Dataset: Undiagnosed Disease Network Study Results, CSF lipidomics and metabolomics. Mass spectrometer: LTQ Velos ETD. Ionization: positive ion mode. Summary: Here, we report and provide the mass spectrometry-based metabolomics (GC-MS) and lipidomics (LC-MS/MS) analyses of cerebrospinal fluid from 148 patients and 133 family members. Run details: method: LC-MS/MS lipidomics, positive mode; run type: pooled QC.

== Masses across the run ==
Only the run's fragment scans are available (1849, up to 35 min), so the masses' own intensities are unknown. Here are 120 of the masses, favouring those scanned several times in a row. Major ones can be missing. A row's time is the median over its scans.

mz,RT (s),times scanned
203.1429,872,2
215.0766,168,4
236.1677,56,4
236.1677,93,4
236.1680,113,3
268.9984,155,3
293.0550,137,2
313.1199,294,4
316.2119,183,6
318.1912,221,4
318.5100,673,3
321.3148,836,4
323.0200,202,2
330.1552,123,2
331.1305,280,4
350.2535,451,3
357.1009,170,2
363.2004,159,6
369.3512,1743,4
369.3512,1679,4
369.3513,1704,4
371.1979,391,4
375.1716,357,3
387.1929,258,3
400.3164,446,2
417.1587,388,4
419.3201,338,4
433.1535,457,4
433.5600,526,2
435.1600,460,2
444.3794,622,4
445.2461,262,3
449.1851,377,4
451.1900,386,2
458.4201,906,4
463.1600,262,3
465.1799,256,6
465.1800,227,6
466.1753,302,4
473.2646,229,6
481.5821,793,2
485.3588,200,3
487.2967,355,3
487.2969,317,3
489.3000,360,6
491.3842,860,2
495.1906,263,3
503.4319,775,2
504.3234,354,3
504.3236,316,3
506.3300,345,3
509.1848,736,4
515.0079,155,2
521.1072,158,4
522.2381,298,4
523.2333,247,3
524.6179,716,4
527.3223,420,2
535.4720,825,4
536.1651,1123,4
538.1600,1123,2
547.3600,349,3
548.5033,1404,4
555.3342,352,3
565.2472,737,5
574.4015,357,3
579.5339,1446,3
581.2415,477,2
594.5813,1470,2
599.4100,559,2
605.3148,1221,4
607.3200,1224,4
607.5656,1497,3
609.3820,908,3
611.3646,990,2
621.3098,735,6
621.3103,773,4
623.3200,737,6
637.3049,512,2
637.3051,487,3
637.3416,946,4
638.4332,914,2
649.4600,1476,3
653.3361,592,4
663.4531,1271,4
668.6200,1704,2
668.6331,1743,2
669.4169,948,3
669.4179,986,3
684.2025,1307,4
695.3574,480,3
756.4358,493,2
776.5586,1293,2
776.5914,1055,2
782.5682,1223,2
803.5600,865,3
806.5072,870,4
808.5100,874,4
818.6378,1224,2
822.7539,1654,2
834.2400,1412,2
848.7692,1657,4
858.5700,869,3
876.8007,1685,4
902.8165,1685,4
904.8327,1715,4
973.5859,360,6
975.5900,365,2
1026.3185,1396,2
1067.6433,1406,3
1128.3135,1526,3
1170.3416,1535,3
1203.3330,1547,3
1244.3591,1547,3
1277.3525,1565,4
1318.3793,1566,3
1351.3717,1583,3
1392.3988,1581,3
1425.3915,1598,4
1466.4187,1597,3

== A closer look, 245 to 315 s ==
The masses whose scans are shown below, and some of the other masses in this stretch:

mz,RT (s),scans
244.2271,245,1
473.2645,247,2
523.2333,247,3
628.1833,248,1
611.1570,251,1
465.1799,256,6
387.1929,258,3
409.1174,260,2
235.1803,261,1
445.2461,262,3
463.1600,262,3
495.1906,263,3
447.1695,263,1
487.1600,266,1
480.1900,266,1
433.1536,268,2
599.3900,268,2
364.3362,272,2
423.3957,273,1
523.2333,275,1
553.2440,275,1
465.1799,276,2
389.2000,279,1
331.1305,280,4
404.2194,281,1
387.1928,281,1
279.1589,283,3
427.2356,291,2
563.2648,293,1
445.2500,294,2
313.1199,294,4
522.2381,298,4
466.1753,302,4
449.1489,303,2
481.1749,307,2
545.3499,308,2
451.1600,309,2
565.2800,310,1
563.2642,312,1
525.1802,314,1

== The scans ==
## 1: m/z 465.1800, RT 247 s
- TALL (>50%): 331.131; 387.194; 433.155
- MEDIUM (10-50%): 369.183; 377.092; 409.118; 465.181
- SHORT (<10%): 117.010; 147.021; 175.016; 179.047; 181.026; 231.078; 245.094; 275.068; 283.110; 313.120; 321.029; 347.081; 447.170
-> Losses from the precursor: CH4O to 433.155, C4H8 to 409.118. Candidate ion formulas, none certain: C20H35O8P2+, score 0.77. The first would be C20H34O8P2 as [M+H]+. Assuming C20H35O8P2+: fragments: 447.170 C20H33O7P2+, 433.155 C19H31O7P2+, 409.118 C16H27O8P2+, 377.092 C15H23O7P2+, 369.183 C19H30O5P+, 321.029 C11H15O7P2+, 313.120 C15H22O5P+, 181.026 C5H10O5P+.

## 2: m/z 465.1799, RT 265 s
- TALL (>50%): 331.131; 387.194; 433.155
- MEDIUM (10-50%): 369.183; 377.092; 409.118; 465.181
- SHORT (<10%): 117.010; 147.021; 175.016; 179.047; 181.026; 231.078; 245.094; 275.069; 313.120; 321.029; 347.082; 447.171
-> Losses from the precursor: CH4O to 433.155, C4H8 to 409.118. Candidate ion formulas, none certain: C20H35O8P2+, score 0.79. The first would be C20H34O8P2 as [M+H]+. Assuming C20H35O8P2+: peaks explained: 447.171 C20H33O7P2+, 433.155 C19H31O7P2+, 409.118 C16H27O8P2+, 377.092 C15H23O7P2+, 369.183 C19H30O5P+, 321.029 C11H15O7P2+, 313.120 C15H22O5P+, 181.026 C5H10O5P+.

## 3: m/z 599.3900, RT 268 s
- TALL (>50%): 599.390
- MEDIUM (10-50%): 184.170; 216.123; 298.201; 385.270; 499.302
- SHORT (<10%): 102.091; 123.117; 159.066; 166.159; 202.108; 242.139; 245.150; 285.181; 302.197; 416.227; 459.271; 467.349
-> Candidate ion formulas, none certain: C31H55N2O9+, score 0.66. Assuming C31H55N2O9+: fragments: 499.302 C25H43N2O8+, 467.349 C26H47N2O5+, 459.271 C22H39N2O8+, 385.270 C20H37N2O5+, 302.197 C15H28NO5+, 298.201 C16H28NO4+, 285.181 C14H25N2O4+, 242.139 C12H20NO4+, 216.123 C10H18NO4+, 202.108 C9H16NO4+, 184.170 C11H22NO+, 166.159 C11H20N+, 123.117 C9H15+, 102.091 C5H12NO+.

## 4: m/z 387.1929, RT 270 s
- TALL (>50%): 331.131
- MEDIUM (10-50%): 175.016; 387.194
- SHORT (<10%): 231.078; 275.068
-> Ion formula probably C22H23N6O+. This ion alone may not settle the call. Confidence 0.51.
Annotated peaks: 331.131 = C18H15N6O+ loss of C4H8 | 387.194 = C22H23N6O+ precursor

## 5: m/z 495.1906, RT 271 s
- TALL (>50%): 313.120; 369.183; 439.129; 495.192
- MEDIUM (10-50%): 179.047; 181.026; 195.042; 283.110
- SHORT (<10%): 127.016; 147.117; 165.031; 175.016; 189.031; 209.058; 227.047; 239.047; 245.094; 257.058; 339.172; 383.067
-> Losses from the precursor: C4H8 to 439.129. Candidate ion formulas, none certain: C21H37O9P2+, score 0.84. The first would be C21H36O9P2 as [M+H]+. Assuming C21H37O9P2+: fragment formulas: 439.129 C17H29O9P2+, 383.067 C13H21O9P2+, 369.183 C19H30O5P+, 313.120 C15H22O5P+, 283.110 C14H20O4P+, 227.047 C10H12O4P+, 209.058 C7H14O5P+, 195.042 C6H12O5P+, 181.026 C5H10O5P+, 179.047 C6H12O4P+, 165.031 C5H10O4P+, 127.016 C2H8O4P+.

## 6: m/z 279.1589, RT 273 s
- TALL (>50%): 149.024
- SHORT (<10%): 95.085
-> Tentatively Dibutyl phthalate, CCCCOC(=O)c1ccccc1C(=O)OCCCC or a related isomer (C16H22O4, [M+H]+). Confidence 0.52.
Annotated peaks: 149.024 = C8H5O3+

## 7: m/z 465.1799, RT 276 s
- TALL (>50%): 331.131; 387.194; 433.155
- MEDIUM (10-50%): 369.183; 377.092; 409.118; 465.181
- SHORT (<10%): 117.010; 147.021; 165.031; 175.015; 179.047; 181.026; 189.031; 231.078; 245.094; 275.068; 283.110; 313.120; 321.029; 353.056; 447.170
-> Losses from the precursor: CH4O to 433.155, C4H8 to 409.118. Candidate ion formulas, none certain: C20H35O8P2+, score 0.77. The first would be C20H34O8P2 as [M+H]+. Assuming C20H35O8P2+: fragments: 447.170 C20H33O7P2+, 433.155 C19H31O7P2+, 409.118 C16H27O8P2+, 377.092 C15H23O7P2+, 369.183 C19H30O5P+, 321.029 C11H15O7P2+, 313.120 C15H22O5P+, 245.094 C11H18O4P+, 181.026 C5H10O5P+.

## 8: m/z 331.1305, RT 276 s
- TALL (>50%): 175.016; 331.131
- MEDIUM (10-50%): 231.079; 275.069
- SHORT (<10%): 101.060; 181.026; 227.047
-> Ion formula probably C15H24O6P+. Confidence 0.50.
Annotated peaks: 101.060 = C5H9O2+ | 175.016 = C6H8O4P+ | 227.047 = C10H12O4P+ | 231.079 = C10H16O4P+ | 275.069 = C11H16O6P+ loss of C4H8 | 331.131 = C15H24O6P+ precursor
Possible structures for C15H23O6P [M+H]+ (probability): CCCCOP(=O)(OCC1(CO)COC1)Oc1ccccc1 (in silico), p=0.15 | other, p=0.85

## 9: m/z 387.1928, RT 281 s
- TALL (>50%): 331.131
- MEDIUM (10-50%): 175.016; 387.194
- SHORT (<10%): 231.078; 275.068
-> Ion formula probably C22H23N6O+. This ion alone may not settle the call. Confidence 0.58.
Annotated peaks: 331.131 = C18H15N6O+ loss of C4H8 | 387.194 = C22H23N6O+ precursor

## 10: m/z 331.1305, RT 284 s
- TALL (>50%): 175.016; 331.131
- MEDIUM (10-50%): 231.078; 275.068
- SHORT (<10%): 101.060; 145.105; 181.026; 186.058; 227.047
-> Ion formula probably C15H24O6P+. Confidence 0.50.
Annotated peaks: 101.060 = C5H9O2+ | 175.016 = C6H8O4P+ | 227.047 = C10H12O4P+ | 231.078 = C10H16O4P+ | 275.068 = C11H16O6P+ loss of C4H8 | 331.131 = C15H24O6P+ precursor
Possible structures for C15H23O6P [M+H]+ (probability): CCCCOP(=O)(OCC1(CO)COC1)Oc1ccccc1 (in silico), p=0.15 | other, p=0.85

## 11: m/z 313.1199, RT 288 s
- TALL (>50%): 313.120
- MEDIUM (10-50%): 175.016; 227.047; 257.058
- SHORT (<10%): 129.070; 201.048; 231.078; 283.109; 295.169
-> Losses from the precursor: C4H8 to 257.058. Candidate ion formulas, none certain: C15H22O5P+, score 0.57; C16H22ClO4+, score 0.17. The first would be C15H21O5P as [M+H]+. Assuming C15H22O5P+: assigned ions: 283.109 C14H20O4P+, 257.058 C11H14O5P+, 231.078 C10H16O4P+, 227.047 C10H12O4P+, 175.016 C6H8O4P+, 129.070 C10H9+.

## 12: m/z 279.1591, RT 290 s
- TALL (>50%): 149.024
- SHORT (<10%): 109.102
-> Tentatively Dibutyl phthalate, CCCCOC(=O)c1ccccc1C(=O)OCCCC or a related isomer (C16H22O4, [M+H]+). Confidence 0.52. Likely class: Benzene and substituted derivatives.
Annotated peaks: 149.024 = C8H5O3+

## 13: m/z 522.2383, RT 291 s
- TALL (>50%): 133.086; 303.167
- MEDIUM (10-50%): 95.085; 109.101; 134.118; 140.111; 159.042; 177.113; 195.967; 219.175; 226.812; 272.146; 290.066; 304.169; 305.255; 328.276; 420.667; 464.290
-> Ion formula probably C32H32N3O4+. A better scan would help confirm this.

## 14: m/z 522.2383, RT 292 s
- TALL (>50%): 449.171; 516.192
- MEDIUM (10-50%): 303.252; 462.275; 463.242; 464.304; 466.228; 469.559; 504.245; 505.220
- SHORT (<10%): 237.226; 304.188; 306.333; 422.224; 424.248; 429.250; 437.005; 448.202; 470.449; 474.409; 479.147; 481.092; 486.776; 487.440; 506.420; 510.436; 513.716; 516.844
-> Ion formula probably C32H32N3O4+. A better scan would help confirm this.

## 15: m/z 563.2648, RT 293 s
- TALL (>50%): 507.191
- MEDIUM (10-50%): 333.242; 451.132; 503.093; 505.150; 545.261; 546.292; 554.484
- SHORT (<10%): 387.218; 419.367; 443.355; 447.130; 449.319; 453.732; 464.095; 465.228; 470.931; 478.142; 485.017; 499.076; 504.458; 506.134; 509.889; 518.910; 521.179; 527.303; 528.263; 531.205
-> Ion formula probably C34H35N4O4+. This ion alone may not settle the call. Some main peaks are unassigned, so the spectrum may be mixed.

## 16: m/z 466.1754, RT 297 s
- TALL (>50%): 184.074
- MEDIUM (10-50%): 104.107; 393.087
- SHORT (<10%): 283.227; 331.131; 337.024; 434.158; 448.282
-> Small ions: 104.107 C5H14NO+. Often a marker: 104.107 (choline); isomers are possible. Candidate ion formulas, none certain: C19H34NO8P2+, score 0.10.

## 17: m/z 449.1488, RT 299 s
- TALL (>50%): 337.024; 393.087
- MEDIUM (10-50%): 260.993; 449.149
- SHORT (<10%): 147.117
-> Losses from the precursor: C4H8 to 393.087. Candidate ion formulas, none certain: C19H31O8P2+, score 0.30.

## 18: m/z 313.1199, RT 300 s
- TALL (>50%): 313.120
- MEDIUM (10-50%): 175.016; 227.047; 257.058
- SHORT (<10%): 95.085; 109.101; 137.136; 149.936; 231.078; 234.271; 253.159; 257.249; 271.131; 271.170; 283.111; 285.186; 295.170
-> Losses from the precursor: C4H8 to 257.058. Candidate ion formulas, none certain: C15H22O5P+, score 0.51; C16H22ClO4+, score 0.34. The first would be C15H21O5P as [M+H]+. Assuming C15H22O5P+: fragment formulas: 257.058 C11H14O5P+, 231.078 C10H16O4P+, 227.047 C10H12O4P+, 175.016 C6H8O4P+, 109.101 C8H13+.

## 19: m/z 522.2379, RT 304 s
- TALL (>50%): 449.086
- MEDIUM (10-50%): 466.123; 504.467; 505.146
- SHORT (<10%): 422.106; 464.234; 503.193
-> Ion formula probably C32H32N3O4+. A better scan would help confirm this. Some main peaks are unassigned, so the spectrum may be mixed.

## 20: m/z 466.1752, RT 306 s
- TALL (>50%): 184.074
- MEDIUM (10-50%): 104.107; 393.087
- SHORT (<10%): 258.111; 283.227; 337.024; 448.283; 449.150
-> Small ions: 104.107 C5H14NO+. Often a marker: 104.107 (choline); isomers are possible. Candidate ion formulas, none certain: C19H34NO8P2+, score 0.22.

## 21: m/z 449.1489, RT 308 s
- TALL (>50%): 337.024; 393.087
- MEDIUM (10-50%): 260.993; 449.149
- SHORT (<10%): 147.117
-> Losses from the precursor: C4H8 to 393.087. Candidate ion formulas, none certain: C19H31O8P2+, score 0.24.

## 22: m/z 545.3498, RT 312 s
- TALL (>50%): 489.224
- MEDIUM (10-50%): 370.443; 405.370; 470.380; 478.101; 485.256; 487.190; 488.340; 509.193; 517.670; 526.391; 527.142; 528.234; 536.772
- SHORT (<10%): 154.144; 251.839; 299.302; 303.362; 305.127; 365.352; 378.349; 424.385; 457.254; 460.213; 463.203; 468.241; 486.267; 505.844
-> Ion formula probably C31H50N2O4P+. This ion alone may not settle the call. Some main peaks are unassigned, so the spectrum may be mixed.

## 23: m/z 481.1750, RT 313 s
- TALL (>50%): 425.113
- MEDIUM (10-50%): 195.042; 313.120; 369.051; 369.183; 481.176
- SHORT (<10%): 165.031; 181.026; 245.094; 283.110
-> Losses from the precursor: C4H8 to 425.113. Candidate ion formulas, none certain: C20H35O9P2+, score 0.32; C25H31NaO6P+, score 0.12.

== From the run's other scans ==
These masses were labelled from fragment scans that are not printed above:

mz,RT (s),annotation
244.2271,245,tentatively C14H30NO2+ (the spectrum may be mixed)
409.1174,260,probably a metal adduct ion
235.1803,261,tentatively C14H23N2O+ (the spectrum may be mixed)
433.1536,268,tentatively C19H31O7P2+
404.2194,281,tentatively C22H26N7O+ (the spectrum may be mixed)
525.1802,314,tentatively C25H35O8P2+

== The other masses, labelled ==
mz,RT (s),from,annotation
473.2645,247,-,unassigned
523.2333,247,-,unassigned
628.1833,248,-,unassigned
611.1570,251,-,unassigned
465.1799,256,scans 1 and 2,unassigned
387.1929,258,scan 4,tentatively C22H23N6O+
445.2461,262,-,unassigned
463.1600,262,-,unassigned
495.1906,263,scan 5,unassigned
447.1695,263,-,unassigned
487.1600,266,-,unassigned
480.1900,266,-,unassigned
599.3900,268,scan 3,unassigned
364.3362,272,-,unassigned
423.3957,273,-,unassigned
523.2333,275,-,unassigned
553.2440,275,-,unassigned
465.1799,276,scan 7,unassigned
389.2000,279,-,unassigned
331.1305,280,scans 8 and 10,tentatively C15H24O6P+
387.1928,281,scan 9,tentatively C22H23N6O+
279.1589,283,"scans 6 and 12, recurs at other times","tentatively Dibutyl phthalate or an isomer, C16H22O4 [M+H]+, usually a lab contaminant (perhaps background, or a peak's tail)"
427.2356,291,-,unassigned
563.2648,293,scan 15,tentatively C34H35N4O4+ (the spectrum may be mixed)
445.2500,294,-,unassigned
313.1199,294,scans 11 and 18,unassigned
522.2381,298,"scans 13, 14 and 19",tentatively C32H32N3O4+
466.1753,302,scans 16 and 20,unassigned
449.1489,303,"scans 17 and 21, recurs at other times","unassigned (perhaps background, or a peak's tail)"
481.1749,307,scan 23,unassigned
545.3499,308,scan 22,tentatively C31H50N2O4P+ (the spectrum may be mixed)
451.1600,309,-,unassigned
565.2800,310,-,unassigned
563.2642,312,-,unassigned